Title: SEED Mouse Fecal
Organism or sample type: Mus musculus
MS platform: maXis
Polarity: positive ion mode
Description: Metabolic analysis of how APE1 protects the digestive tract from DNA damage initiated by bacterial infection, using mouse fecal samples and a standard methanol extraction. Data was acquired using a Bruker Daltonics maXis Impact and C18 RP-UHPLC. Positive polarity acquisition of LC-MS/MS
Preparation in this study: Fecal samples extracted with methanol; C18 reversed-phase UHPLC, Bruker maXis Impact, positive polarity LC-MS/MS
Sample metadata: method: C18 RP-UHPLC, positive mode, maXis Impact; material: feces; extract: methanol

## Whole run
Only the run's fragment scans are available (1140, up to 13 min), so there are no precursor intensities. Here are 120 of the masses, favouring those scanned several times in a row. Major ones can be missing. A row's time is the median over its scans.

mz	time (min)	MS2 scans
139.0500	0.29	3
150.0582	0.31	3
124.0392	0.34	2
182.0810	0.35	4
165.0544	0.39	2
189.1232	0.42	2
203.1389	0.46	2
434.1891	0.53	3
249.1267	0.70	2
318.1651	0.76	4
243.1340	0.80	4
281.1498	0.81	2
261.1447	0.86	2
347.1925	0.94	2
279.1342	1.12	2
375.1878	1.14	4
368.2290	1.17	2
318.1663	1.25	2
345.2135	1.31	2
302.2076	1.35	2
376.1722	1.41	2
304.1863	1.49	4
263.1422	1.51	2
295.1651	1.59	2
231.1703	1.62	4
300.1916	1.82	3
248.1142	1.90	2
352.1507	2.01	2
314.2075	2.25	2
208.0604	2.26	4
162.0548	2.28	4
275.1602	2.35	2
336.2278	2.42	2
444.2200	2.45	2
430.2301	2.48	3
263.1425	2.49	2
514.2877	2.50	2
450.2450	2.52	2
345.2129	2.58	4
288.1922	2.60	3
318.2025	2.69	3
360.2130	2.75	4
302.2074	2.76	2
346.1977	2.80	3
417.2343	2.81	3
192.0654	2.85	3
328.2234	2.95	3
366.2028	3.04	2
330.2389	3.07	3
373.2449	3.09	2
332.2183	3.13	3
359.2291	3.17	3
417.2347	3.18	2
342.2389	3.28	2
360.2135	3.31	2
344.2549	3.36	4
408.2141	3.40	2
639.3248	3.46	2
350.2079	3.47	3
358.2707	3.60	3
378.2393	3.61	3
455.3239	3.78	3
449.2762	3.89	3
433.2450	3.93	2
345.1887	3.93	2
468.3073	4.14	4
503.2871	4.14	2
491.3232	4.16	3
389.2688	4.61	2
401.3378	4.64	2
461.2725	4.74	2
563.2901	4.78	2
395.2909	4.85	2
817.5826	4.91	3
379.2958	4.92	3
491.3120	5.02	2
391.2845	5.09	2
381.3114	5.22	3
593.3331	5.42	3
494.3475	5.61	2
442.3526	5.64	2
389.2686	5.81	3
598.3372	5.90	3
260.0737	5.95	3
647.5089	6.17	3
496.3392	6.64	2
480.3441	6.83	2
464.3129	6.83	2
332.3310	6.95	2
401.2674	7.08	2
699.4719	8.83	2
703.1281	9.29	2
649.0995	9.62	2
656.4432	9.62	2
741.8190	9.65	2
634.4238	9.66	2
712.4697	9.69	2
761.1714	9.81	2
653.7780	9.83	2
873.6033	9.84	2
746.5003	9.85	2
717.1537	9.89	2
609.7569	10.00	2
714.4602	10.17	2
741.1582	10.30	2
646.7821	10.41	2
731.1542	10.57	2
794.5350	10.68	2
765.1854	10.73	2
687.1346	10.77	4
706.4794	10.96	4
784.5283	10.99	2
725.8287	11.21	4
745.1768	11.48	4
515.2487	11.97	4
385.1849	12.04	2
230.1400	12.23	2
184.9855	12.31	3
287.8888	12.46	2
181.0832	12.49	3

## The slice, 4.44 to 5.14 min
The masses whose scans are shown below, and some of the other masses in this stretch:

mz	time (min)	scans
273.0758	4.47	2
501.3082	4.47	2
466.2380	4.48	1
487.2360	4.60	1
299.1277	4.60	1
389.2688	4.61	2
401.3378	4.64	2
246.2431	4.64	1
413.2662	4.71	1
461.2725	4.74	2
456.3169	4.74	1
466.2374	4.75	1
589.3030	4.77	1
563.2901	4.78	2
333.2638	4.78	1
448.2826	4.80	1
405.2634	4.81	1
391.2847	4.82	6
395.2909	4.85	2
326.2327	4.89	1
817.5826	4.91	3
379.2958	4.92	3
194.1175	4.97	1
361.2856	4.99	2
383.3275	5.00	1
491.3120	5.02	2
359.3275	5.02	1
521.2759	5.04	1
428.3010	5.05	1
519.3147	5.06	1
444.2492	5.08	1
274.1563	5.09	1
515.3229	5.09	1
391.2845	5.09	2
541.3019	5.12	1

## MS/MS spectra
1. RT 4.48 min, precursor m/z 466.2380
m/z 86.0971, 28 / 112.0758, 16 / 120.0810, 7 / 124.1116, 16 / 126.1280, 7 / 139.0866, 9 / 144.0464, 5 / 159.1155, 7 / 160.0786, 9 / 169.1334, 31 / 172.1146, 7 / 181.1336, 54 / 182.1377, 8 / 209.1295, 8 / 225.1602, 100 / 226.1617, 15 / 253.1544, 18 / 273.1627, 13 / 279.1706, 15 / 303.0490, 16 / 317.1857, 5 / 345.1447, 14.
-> Ion C23H36N3O5S+, likely [M+H]+ of C23H35N3O5S; structure open. Confidence 0.90.
Peaks: 345.1447: C18H21N2O5+; 317.1857: C18H25N2O3+ (loss of C5H11NO2S); 279.1706: C15H23N2O3+ (loss of C8H13NO2S); 253.1544: C13H21N2O3+; 225.1602: C12H21N2O2+; 181.1336: C10H17N2O+; 172.1146: C9H18NS+; 169.1334: C9H17N2O+; 160.0786: C7H14NOS+; 139.0866: C7H11N2O+; 126.1280: C8H16N+; 124.1116: C8H14N+; 120.0810: C8H10N+; 112.0758: C6H10NO+; 86.0971: C5H12N+

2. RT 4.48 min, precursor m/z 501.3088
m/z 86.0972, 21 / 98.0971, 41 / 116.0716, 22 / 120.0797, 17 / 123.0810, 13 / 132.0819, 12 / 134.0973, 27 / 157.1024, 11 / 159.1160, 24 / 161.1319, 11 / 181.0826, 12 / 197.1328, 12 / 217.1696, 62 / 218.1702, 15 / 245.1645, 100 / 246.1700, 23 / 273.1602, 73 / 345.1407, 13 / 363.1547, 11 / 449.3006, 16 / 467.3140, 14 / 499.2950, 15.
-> Fragments with one fitting formula: 161.1319 C12H17+, 159.1160 C12H15+, 123.0810 C8H11O+, 98.0971 C6H12N+.

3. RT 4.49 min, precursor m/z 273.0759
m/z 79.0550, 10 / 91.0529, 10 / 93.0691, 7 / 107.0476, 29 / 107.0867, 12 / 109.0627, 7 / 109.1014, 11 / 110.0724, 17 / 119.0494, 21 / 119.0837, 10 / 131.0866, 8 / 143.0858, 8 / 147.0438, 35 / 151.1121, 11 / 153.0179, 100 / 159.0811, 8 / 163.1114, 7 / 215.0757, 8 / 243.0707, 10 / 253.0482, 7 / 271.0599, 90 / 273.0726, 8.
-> The ion is C15H13O5+.

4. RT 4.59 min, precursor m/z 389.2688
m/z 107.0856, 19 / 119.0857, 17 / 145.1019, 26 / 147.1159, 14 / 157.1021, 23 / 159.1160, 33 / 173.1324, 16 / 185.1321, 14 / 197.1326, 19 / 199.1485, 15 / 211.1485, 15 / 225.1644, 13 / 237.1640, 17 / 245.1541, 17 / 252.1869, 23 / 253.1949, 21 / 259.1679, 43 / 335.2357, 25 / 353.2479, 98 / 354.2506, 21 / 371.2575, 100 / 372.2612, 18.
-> The ion is C24H37O4+. Confidence 1.00. Class: Steroids and steroid derivatives.
Peaks: 371.2575: C24H35O3+ (loss of H2O); 353.2479: C24H33O2+ (loss of 2 H2O); 335.2357: C24H31O+ (loss of 3 H2O); 259.1679: C17H23O2+ (loss of C7H14O2); 253.1949: C19H25+ (loss of C5H12O4); 252.1869: C19H24+•; 245.1541: C16H21O2+ (loss of C8H16O2); 225.1644: C17H21+ (loss of C7H16O4); 211.1485: C16H19+ (loss of C8H18O4); 199.1485: C15H19+ (loss of C9H18O4); 197.1326: C15H17+ (loss of C9H20O4); 185.1321: C14H17+; 173.1324: C13H17+; 159.1160: C12H15+; 147.1159: C11H15+; 145.1019: C11H13+; 119.0857: C9H11+; 107.0856: C8H11+

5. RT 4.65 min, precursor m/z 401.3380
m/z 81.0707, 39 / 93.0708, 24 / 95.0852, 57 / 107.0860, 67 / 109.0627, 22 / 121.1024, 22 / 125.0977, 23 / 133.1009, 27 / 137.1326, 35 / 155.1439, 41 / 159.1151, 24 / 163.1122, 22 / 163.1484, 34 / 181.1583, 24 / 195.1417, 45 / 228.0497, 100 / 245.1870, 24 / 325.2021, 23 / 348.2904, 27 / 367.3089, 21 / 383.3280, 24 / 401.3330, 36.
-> Ion C22H45N2O4+, likely [M+H]+ of C22H44N2O4; structure open. A better scan would help confirm this. Confidence 0.86.
Peaks: 401.3330: C22H45N2O4+ (precursor); 383.3280: C22H43N2O3+ (loss of H2O); 348.2904: C22H38NO2+ (loss of 2 H2O + NH3); 245.1870: C12H25N2O3+ (loss of C10H20O); 181.1583: C12H21O+; 163.1484: C12H19+; 163.1122: C11H15O+; 155.1439: C10H19O+; 137.1326: C10H17+; 133.1009: C10H13+; 107.0860: C8H11+; 95.0852: C7H11+; 93.0708: C7H9+; 81.0707: C6H9+

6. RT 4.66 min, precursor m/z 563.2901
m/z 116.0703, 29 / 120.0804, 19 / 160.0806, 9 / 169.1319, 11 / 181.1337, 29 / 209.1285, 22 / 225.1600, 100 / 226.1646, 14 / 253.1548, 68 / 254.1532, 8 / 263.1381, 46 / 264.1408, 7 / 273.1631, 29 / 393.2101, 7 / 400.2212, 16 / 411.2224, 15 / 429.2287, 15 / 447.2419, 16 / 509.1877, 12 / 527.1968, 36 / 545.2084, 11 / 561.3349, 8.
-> Tentative composition C28H43N4O6S+. Confidence 0.53.
Peaks: 447.2419: C23H35N4O3S+ (loss of C5H8O3); 400.2212: C22H30N3O4+ (loss of C6H13NO2S); 393.2101: C22H33O4S+ (loss of C6H10N4O2); 263.1381: C14H19N2O3+; 253.1548: C13H21N2O3+; 225.1600: C12H21N2O2+; 209.1285: C11H17N2O2+; 181.1337: C10H17N2O+; 120.0804: C8H10N+; 116.0703: C5H10NO2+

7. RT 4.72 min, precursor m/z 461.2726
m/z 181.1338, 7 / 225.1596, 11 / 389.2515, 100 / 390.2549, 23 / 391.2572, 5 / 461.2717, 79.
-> Ion C21H42NaO9+, likely [M+Na]+ of C21H42O9; structure open. A better scan would help confirm this. Confidence 0.90.
Candidates for C21H42O9 [M+Na]+, with the chance of each: CCCCCCOCCOCCOCCOCCOCCOCCOCCC(=O)O 35%; CC(O)COC(C)COC(C)COC(C)COC(C)COC(C)COCCC(=O)O 15%; not listed 50%

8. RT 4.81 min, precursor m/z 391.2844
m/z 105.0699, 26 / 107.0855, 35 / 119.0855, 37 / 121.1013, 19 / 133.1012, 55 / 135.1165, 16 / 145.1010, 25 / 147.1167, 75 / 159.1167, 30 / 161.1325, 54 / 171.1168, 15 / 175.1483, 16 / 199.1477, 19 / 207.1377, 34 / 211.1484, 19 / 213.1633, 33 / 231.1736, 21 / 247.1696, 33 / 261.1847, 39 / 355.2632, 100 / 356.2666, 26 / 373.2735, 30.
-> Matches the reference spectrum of cholic acid. Formula C24H40O5, ion [M+H-H2O]+, structure C1CC(O)CC2CC(O)C3C(CC(O)C4(C)C(C(C)CCC(=O)O)CCC34)C12C. Alternative with the same formula: Muricholic acid (CC(CCC(=O)O)C1CCC2C3C(O)C(O)C4CC(O)CCC4(C)C3CCC12C). Belongs to Steroids and steroid derivatives.
Peaks: 373.2735: C24H37O3+ (loss of H2O); 355.2632: C24H35O2+ (loss of 2 H2O); 261.1847: C17H25O2+ (loss of C7H14O2); 247.1696: C16H23O2+ (loss of C8H16O2); 231.1736: C16H23O+ (loss of C8H16O3); 213.1633: C16H21+ (loss of C8H18O4); 211.1484: C16H19+; 207.1377: C13H19O2+ (loss of C11H20O2); 199.1477: C15H19+ (loss of C9H20O4); 175.1483: C13H19+; 171.1168: C13H15+; 161.1325: C12H17+; 159.1167: C12H15+; 147.1167: C11H15+; 145.1010: C11H13+; 135.1165: C10H15+; 133.1012: C10H13+; 121.1013: C9H13+; 119.0855: C9H11+; 107.0855: C8H11+; 105.0699: C8H9+

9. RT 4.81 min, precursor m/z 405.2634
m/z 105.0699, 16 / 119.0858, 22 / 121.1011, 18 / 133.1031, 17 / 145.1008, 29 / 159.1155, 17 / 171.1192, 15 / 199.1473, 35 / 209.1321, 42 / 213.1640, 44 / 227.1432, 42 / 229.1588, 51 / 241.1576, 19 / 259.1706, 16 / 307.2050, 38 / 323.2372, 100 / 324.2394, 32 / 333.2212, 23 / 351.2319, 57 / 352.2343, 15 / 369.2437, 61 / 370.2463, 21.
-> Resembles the [M+H-H2O]+ spectrum of 3-alpha-7-beta-12-keto (CC(CCC(=O)O)C1CCC2C3C(O)CC4CC(O)CCC4(C)C3CC(=O)C12C, m/z 389.2686); the precursor differs by +O. That gives C24H37O5+. Treat the relationship as a lead only.
Peaks: 369.2437: C24H33O3+ (loss of 2 H2O); 351.2319: C24H31O2+ (loss of 3 H2O); 333.2212: C24H29O+; 323.2372: C23H31O+; 241.1576: C17H21O+ (loss of C7H16O4); 229.1588: C16H21O+ (loss of C8H16O4); 227.1432: C16H19O+ (loss of C8H18O4); 213.1640: C16H21+ (loss of C8H16O5); 209.1321: C16H17+; 199.1473: C15H19+; 145.1008: C11H13+; 121.1011: C9H13+; 119.0858: C9H11+; 105.0699: C8H9+

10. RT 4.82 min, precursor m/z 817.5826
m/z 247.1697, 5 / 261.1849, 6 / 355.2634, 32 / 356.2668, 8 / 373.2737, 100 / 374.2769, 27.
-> The ion is C48H81O10+. Confidence 1.00. Class: Steroids and steroid derivatives.
Peaks: 373.2737: C24H37O3+; 355.2634: C24H35O2+; 261.1849: C17H25O2+; 247.1697: C16H23O2+

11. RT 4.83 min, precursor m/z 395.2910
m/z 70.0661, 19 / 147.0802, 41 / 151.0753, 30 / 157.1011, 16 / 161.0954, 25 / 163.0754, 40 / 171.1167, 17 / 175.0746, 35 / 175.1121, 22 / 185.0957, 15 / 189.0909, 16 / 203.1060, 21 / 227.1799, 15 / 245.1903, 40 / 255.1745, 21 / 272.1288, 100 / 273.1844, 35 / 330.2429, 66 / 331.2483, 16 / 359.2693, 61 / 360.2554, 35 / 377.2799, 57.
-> Ion C22H39N2O4+, likely [M+H]+ of C22H38N2O4; structure open. A better scan would help confirm this. Confidence 0.70.
Peaks: 377.2799: C22H37N2O3+ (loss of H2O); 359.2693: C22H35N2O2+ (loss of 2 H2O); 330.2429: C21H32NO2+; 245.1903: C17H25O+ (loss of C5H14N2O3); 203.1060: C13H15O2+; 189.0909: C12H13O2+; 185.0957: C13H13O+; 175.1121: C12H15O+; 175.0746: C11H11O2+; 171.1167: C13H15+; 163.0754: C10H11O2+; 161.0954: C11H13O+; 157.1011: C12H13+; 151.0753: C9H11O2+; 147.0802: C10H11O+

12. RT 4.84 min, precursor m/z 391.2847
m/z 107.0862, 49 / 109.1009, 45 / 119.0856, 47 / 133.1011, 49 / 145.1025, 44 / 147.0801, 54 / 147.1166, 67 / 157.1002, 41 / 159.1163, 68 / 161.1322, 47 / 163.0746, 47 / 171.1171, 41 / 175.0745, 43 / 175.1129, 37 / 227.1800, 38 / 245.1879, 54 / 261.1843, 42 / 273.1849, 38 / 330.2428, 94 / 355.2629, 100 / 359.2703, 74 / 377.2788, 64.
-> Tentative composition C24H39O4+. Confidence 0.69. Class: Steroids and steroid derivatives.
Peaks: 355.2629: C24H35O2+ (loss of 2 H2O); 273.1849: C18H25O2+ (loss of C6H14O2); 261.1843: C17H25O2+ (loss of C7H14O2); 227.1800: C17H23+ (loss of C7H16O4); 175.0745: C11H11O2+; 171.1171: C13H15+; 163.0746: C10H11O2+; 161.1322: C12H17+; 159.1163: C12H15+; 157.1002: C12H13+; 147.1166: C11H15+; 147.0801: C10H11O+; 133.1011: C10H13+; 119.0856: C9H11+; 109.1009: C8H13+; 107.0862: C8H11+
Candidates, with the chance of each: Apocholic acid, CC(CCC(=O)O)C1CCC2=C3CCC4CC(O)CCC4(C)C3CC(O)C21C as [M+H]+ 12%; cholic acid, CC(CCC(=O)O)C1CCC2C3C(O)CC4CC(O)CCC4(C)C3CC(O)C12C as [M+H-H2O]+ 5%; not listed 83%

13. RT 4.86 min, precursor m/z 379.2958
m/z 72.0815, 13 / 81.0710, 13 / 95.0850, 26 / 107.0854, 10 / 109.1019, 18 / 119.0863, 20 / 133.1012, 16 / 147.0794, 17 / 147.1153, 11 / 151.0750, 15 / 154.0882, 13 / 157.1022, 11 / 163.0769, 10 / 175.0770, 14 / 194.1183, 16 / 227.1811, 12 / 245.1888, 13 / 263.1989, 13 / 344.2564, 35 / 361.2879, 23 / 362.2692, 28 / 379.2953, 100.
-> Tentative composition C22H39N2O3+. Confidence 0.69.
Peaks: 379.2953: C22H39N2O3+ (precursor); 362.2692: C22H36NO3+ (loss of NH3); 344.2564: C22H34NO2+ (loss of H2O + NH3); 245.1888: C17H25O+ (loss of C5H14N2O2); 194.1183: C11H16NO2+ (loss of C11H23NO); 151.0750: C9H11O2+; 147.0794: C10H11O+; 133.1012: C10H13+; 119.0863: C9H11+; 109.1019: C8H13+; 107.0854: C8H11+; 95.0850: C7H11+; 72.0815: C4H10N+

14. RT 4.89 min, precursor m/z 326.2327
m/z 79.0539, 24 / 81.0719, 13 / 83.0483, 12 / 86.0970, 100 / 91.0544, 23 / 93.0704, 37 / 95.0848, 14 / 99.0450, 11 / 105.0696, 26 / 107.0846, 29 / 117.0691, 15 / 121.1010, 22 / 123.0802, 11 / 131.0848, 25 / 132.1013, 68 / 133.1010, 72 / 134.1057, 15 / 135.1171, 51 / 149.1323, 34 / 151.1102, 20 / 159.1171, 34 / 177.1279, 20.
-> The ion is C18H32NO4+. Confidence 1.00. Class: Carboxylic acids and derivatives.
Peaks: 177.1279: C12H17O+ (loss of C6H15NO3); 159.1171: C12H15+; 149.1323: C11H17+ (loss of C7H15NO4); 135.1171: C10H15+ (loss of C8H17NO4); 133.1010: C10H13+ (loss of C8H19NO4); 132.1013: C6H14NO2+ (loss of C12H18O2); 131.0848: C10H11+; 123.0802: C8H11O+; 121.1010: C9H13+; 117.0691: C9H9+; 107.0846: C8H11+; 105.0696: C8H9+; 99.0450: C5H7O2+; 95.0848: C7H11+; 93.0704: C7H9+; 91.0544: C7H7+; 86.0970: C5H12N+; 83.0483: C5H7O+; 79.0539: C6H7+
Candidates for C18H31NO4 [M+H]+, with the chance of each: N-<9,10-dihydrojasmonoyl>-(S)-isoleucine, CCCCCC1C(=O)CCC1CC(=O)NC(C(=O)O)C(C)CC 21%; not listed 79%

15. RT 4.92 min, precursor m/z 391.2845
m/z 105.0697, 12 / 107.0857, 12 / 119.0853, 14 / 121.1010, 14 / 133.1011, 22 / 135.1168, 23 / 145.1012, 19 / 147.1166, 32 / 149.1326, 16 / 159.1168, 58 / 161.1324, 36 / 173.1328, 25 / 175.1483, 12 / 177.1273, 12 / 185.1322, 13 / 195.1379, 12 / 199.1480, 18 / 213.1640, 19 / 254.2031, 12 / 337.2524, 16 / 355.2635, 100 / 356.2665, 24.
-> Ion C24H39O4+, likely [M+H]+ of C24H38O4; structure open. Confidence 0.81. Class: Steroids and steroid derivatives.
Peaks: 355.2635: C24H35O2+ (loss of 2 H2O); 337.2524: C24H33O+ (loss of 3 H2O); 254.2031: C19H26+•; 213.1640: C16H21+ (loss of C8H18O4); 199.1480: C15H19+ (loss of C9H20O4); 195.1379: C12H19O2+ (loss of C12H20O2); 185.1322: C14H17+; 177.1273: C12H17O+; 175.1483: C13H19+; 173.1328: C13H17+; 161.1324: C12H17+; 159.1168: C12H15+; 149.1326: C11H17+; 147.1166: C11H15+; 145.1012: C11H13+; 135.1168: C10H15+; 133.1011: C10H13+; 121.1010: C9H13+; 119.0853: C9H11+; 107.0857: C8H11+; 105.0697: C8H9+
Candidates, with the chance of each: CC(CCC(=O)O)C1CCC2C3CC(=O)C4CC(O)CCC4(C)C3CCC12C as [M+H]+ 16%; 3beta,7beta-Dihydroxychol-5-en-24-oic Acid, CC(CCC(=O)O)C1CCC2C3C(O)C=C4CC(O)CCC4(C)C3CCC12C as [M+H]+ 6%; Muricholic acid, CC(CCC(=O)O)C1CCC2C3C(O)C(O)C4CC(O)CCC4(C)C3CCC12C as [M+H-H2O]+ 4%; 12alpha-hydroxy-3-oxo-5beta-cholan-24-oate, CC(CCC(=O)O)C1CCC2C3CCC4CC(=O)CCC4(C)C3CC(O)C12C as [M+H]+ 4%; not listed 70%

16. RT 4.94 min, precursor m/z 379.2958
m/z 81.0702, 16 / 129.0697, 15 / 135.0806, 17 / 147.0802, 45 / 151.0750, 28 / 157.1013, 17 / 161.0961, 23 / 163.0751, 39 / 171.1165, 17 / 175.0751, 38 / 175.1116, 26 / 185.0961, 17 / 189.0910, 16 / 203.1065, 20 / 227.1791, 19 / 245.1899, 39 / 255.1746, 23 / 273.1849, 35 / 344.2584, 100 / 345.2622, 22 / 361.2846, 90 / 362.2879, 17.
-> Tentative composition C22H39N2O3+. Confidence 0.54.
Peaks: 361.2846: C22H37N2O2+ (loss of H2O); 344.2584: C22H34NO2+ (loss of H2O + NH3); 245.1899: C17H25O+ (loss of C5H14N2O2); 203.1065: C13H15O2+; 189.0910: C12H13O2+; 185.0961: C13H13O+; 175.1116: C12H15O+; 175.0751: C11H11O2+; 171.1165: C13H15+; 163.0751: C10H11O2+; 161.0961: C11H13O+; 157.1013: C12H13+; 151.0750: C9H11O2+; 147.0802: C10H11O+; 135.0806: C9H11O+; 129.0697: C10H9+; 81.0702: C6H9+

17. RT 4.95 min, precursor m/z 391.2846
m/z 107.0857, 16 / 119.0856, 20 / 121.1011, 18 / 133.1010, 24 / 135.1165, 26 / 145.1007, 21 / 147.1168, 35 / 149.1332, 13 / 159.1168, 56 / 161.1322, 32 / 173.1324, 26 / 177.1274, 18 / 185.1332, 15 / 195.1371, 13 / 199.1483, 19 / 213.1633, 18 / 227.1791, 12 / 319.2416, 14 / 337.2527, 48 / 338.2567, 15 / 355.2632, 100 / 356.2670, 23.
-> Ion C24H39O4+, likely [M+H]+ of C24H38O4; structure open. Confidence 0.81.
Peaks: 355.2632: C24H35O2+ (loss of 2 H2O); 337.2527: C24H33O+ (loss of 3 H2O); 319.2416: C24H31+; 227.1791: C17H23+ (loss of C7H16O4); 213.1633: C16H21+ (loss of C8H18O4); 199.1483: C15H19+ (loss of C9H20O4); 195.1371: C12H19O2+ (loss of C12H20O2); 185.1332: C14H17+; 177.1274: C12H17O+; 173.1324: C13H17+; 161.1322: C12H17+; 159.1168: C12H15+; 149.1332: C11H17+; 147.1168: C11H15+; 145.1007: C11H13+; 135.1165: C10H15+; 133.1010: C10H13+; 121.1011: C9H13+; 119.0856: C9H11+; 107.0857: C8H11+
Candidates, with the chance of each: CC(CCC(=O)O)C1CCC2C3CC(=O)C4CC(O)CCC4(C)C3CCC12C as [M+H]+ 16%; 3beta,7beta-Dihydroxychol-5-en-24-oic Acid, CC(CCC(=O)O)C1CCC2C3C(O)C=C4CC(O)CCC4(C)C3CCC12C as [M+H]+ 6%; Muricholic acid, CC(CCC(=O)O)C1CCC2C3C(O)C(O)C4CC(O)CCC4(C)C3CCC12C as [M+H-H2O]+ 4%; 12alpha-hydroxy-3-oxo-5beta-cholan-24-oate, CC(CCC(=O)O)C1CCC2C3CCC4CC(=O)CCC4(C)C3CC(O)C12C as [M+H]+ 4%; not listed 70%

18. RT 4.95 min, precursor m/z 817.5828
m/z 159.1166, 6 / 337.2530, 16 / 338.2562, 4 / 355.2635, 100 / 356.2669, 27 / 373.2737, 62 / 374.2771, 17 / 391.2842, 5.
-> The ion is C48H81O10+. Confidence 1.00. Class: Steroids and steroid derivatives.
Peaks: 391.2842: C24H39O4+; 373.2737: C24H37O3+; 355.2635: C24H35O2+; 337.2530: C24H33O+; 159.1166: C12H15+

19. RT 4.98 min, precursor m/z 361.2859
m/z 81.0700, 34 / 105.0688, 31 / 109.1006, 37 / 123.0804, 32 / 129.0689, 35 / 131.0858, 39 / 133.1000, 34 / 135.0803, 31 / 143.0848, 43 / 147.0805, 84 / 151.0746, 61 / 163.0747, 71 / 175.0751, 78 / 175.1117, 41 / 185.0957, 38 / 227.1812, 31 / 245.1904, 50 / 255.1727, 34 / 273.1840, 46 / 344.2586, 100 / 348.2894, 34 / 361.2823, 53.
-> Losses from the precursor: NH3 to 344.2586. Tentative formulas, best first: C22H37N2O2+, score 0.71. If right, neutral C22H36N2O2, [M+H]+. Assuming C22H37N2O2+: assigned ions: 344.2586 C22H34NO2+, 273.1840 C18H25O2+, 245.1904 C17H25O+, 185.0957 C13H13O+, 175.1117 C12H15O+, 175.0751 C11H11O2+, 163.0747 C10H11O2+, 151.0746 C9H11O2+, 147.0805 C10H11O+, 143.0848 C11H11+, 135.0803 C9H11O+, 131.0858 C10H11+, 129.0689 C10H9+, 123.0804 C8H11O+, 109.1006 C8H13+, 105.0688 C8H9+, 81.0700 C6H9+.

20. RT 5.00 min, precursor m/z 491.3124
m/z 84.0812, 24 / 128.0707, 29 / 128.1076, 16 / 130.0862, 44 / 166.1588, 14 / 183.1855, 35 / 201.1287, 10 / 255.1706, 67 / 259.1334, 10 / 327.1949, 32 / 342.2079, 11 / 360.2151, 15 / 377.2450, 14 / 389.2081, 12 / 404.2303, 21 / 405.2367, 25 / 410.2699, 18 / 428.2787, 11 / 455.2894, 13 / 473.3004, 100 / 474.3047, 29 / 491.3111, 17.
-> Tentative composition C27H43N2O6+. A better scan would help confirm this. Confidence 0.72.
Peaks: 491.3111: C27H43N2O6+ (precursor); 473.3004: C27H41N2O5+ (loss of H2O); 455.2894: C27H39N2O4+ (loss of 2 H2O); 428.2787: C26H38NO4+ (loss of CH5NO2); 410.2699: C26H36NO3+; 405.2367: C22H33N2O5+ (loss of C5H10O); 404.2303: C22H32N2O5+•; 389.2081: C21H29N2O5+ (loss of C6H14O); 377.2450: C21H33N2O4+ (loss of C6H10O2); 360.2151: C21H30NO4+ (loss of C6H13NO2); 342.2079: C24H26N2+•; 327.1949: C21H27O3+ (loss of C6H16N2O3); 259.1334: C16H19O3+; 255.1706: C13H23N2O3+; 183.1855: C11H23N2+; 166.1588: C11H20N+; 130.0862: C6H12NO2+; 128.1076: C7H14NO+; 128.0707: C6H10NO2+; 84.0812: C5H10N+

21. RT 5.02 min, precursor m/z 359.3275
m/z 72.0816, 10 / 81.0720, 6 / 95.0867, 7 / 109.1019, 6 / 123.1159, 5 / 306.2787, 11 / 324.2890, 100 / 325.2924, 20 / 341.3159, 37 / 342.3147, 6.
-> Ion C20H43N2O3+, likely [M+H]+ of C20H42N2O3; structure open. Confidence 0.96.
Peaks: 341.3159: C20H41N2O2+ (loss of H2O); 324.2890: C20H38NO2+ (loss of H2O + NH3); 306.2787: C20H36NO+ (loss of 2 H2O + NH3); 123.1159: C9H15+; 109.1019: C8H13+; 72.0816: C4H10N+
Candidates for C20H42N2O3 [M+H]+, with the chance of each: NCCCCNC(=O)CCCCCCCCC(O)CCCCCCO (in silico) 9%; NCCCCNC(=O)CCCCCCCC(O)CCCCCCCO (in silico) 7%; not listed 84%

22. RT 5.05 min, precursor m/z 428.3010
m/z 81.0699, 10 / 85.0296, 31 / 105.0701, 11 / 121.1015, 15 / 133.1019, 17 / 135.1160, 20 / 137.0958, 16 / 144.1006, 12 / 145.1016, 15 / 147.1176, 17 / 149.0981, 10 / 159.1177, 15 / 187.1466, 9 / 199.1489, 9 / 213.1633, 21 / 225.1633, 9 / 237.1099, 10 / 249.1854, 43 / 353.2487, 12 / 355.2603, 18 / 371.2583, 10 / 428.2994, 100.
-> Fragments are those of a acylcarnitine. Mass fits CAR 16:2;O2, C23H41NO6, as [M+H]+.
Peaks: 428.2994: C23H42NO6+ (precursor); 249.1854: C16H25O2+ (loss of C7H17NO4); 225.1633: C17H21+; 213.1633: C16H21+; 199.1489: C15H19+; 159.1177: C12H15+; 147.1176: C11H15+; 145.1016: C11H13+; 137.0958: C9H13O+; 135.1160: C10H15+; 133.1019: C10H13+; 121.1015: C9H13+; 105.0701: C8H9+; 81.0699: C6H9+

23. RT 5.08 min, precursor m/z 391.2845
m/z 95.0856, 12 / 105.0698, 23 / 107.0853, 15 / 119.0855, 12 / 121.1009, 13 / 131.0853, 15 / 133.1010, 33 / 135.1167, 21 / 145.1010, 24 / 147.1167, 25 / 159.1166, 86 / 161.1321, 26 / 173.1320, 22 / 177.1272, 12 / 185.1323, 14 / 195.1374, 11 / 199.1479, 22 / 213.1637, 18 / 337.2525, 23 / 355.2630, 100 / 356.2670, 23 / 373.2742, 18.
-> Ion C24H39O4+, likely [M+H]+ of C24H38O4; structure open. Confidence 0.81. Class: Steroids and steroid derivatives.
Peaks: 373.2742: C24H37O3+ (loss of H2O); 355.2630: C24H35O2+ (loss of 2 H2O); 337.2525: C24H33O+ (loss of 3 H2O); 213.1637: C16H21+ (loss of C8H18O4); 199.1479: C15H19+ (loss of C9H20O4); 195.1374: C12H19O2+ (loss of C12H20O2); 185.1323: C14H17+; 177.1272: C12H17O+; 173.1320: C13H17+; 161.1321: C12H17+; 159.1166: C12H15+; 147.1167: C11H15+; 145.1010: C11H13+; 135.1167: C10H15+; 133.1010: C10H13+; 131.0853: C10H11+; 121.1009: C9H13+; 119.0855: C9H11+; 107.0853: C8H11+; 105.0698: C8H9+; 95.0856: C7H11+
Candidates, with the chance of each: CC(CCC(=O)O)C1CCC2C3CC(=O)C4CC(O)CCC4(C)C3CCC12C as [M+H]+ 16%; 3beta,7beta-Dihydroxychol-5-en-24-oic Acid, CC(CCC(=O)O)C1CCC2C3C(O)C=C4CC(O)CCC4(C)C3CCC12C as [M+H]+ 6%; Muricholic acid, CC(CCC(=O)O)C1CCC2C3C(O)C(O)C4CC(O)CCC4(C)C3CCC12C as [M+H-H2O]+ 4%; 12alpha-hydroxy-3-oxo-5beta-cholan-24-oate, CC(CCC(=O)O)C1CCC2C3CCC4CC(=O)CCC4(C)C3CC(O)C12C as [M+H]+ 4%; not listed 70%

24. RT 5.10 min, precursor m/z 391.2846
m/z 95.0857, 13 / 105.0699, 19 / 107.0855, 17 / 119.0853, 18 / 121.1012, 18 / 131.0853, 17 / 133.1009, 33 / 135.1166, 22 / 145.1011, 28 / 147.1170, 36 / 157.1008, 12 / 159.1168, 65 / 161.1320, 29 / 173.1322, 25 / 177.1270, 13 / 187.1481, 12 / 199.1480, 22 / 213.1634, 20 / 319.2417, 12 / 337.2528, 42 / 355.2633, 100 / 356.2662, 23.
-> Ion C24H39O4+, likely [M+H]+ of C24H38O4; structure open. Confidence 0.81. Class: Steroids and steroid derivatives.
Peaks: 355.2633: C24H35O2+ (loss of 2 H2O); 337.2528: C24H33O+ (loss of 3 H2O); 319.2417: C24H31+; 213.1634: C16H21+ (loss of C8H18O4); 199.1480: C15H19+ (loss of C9H20O4); 187.1481: C14H19+; 177.1270: C12H17O+; 173.1322: C13H17+; 161.1320: C12H17+; 159.1168: C12H15+; 157.1008: C12H13+; 147.1170: C11H15+; 145.1011: C11H13+; 135.1166: C10H15+; 133.1009: C10H13+; 131.0853: C10H11+; 121.1012: C9H13+; 119.0853: C9H11+; 107.0855: C8H11+; 105.0699: C8H9+; 95.0857: C7H11+
Candidates, with the chance of each: CC(CCC(=O)O)C1CCC2C3CC(=O)C4CC(O)CCC4(C)C3CCC12C as [M+H]+ 16%; 3beta,7beta-Dihydroxychol-5-en-24-oic Acid, CC(CCC(=O)O)C1CCC2C3C(O)C=C4CC(O)CCC4(C)C3CCC12C as [M+H]+ 6%; Muricholic acid, CC(CCC(=O)O)C1CCC2C3C(O)C(O)C4CC(O)CCC4(C)C3CCC12C as [M+H-H2O]+ 4%; 12alpha-hydroxy-3-oxo-5beta-cholan-24-oate, CC(CCC(=O)O)C1CCC2C3CCC4CC(=O)CCC4(C)C3CC(O)C12C as [M+H]+ 4%; not listed 70%

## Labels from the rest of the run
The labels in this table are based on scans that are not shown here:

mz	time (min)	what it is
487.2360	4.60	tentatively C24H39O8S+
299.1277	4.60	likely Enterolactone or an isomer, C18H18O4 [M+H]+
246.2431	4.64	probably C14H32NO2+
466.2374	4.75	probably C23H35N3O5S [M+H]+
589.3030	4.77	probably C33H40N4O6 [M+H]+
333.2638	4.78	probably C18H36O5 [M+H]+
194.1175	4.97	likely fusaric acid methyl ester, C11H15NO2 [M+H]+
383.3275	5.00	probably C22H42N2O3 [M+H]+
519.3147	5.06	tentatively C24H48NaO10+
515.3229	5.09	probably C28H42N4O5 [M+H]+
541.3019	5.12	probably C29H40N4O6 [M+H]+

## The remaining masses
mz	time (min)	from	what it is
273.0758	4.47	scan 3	probably C15H13O5+
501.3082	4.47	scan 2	unknown
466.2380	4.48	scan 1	probably C23H35N3O5S [M+H]+
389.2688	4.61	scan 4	C24H37O4+
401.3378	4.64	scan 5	probably C22H44N2O4 [M+H]+
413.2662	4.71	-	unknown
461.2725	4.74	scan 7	probably C21H42O9 [M+Na]+
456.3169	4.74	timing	probably [M+NH4]+ of the molecule that gives 461.2725 (C21H42O9)
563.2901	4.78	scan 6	tentatively C28H43N4O6S+
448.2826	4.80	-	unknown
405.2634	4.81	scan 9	C24H37O5+
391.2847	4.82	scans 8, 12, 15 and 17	putatively cholic acid or an isomer, C24H40O5 [M+H-H2O]+
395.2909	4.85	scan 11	probably C22H38N2O4 [M+H]+
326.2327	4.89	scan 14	C18H32NO4+
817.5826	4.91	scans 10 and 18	C48H81O10+
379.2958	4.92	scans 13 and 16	tentatively C22H39N2O3+
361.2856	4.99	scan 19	unknown
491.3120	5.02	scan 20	tentatively C27H43N2O6+
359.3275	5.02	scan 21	probably C20H42N2O3 [M+H]+
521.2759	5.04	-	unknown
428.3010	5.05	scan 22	CAR 16:2;O2, C23H41NO6 [M+H]+
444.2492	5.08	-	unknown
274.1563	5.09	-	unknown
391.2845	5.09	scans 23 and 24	probably C24H38O4 [M+H]+

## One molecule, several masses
- At 4.74 min, 2 masses probably come from one molecule, C21H42O9: 461.2725 [M+Na]+ and 456.3169 [M+NH4]+.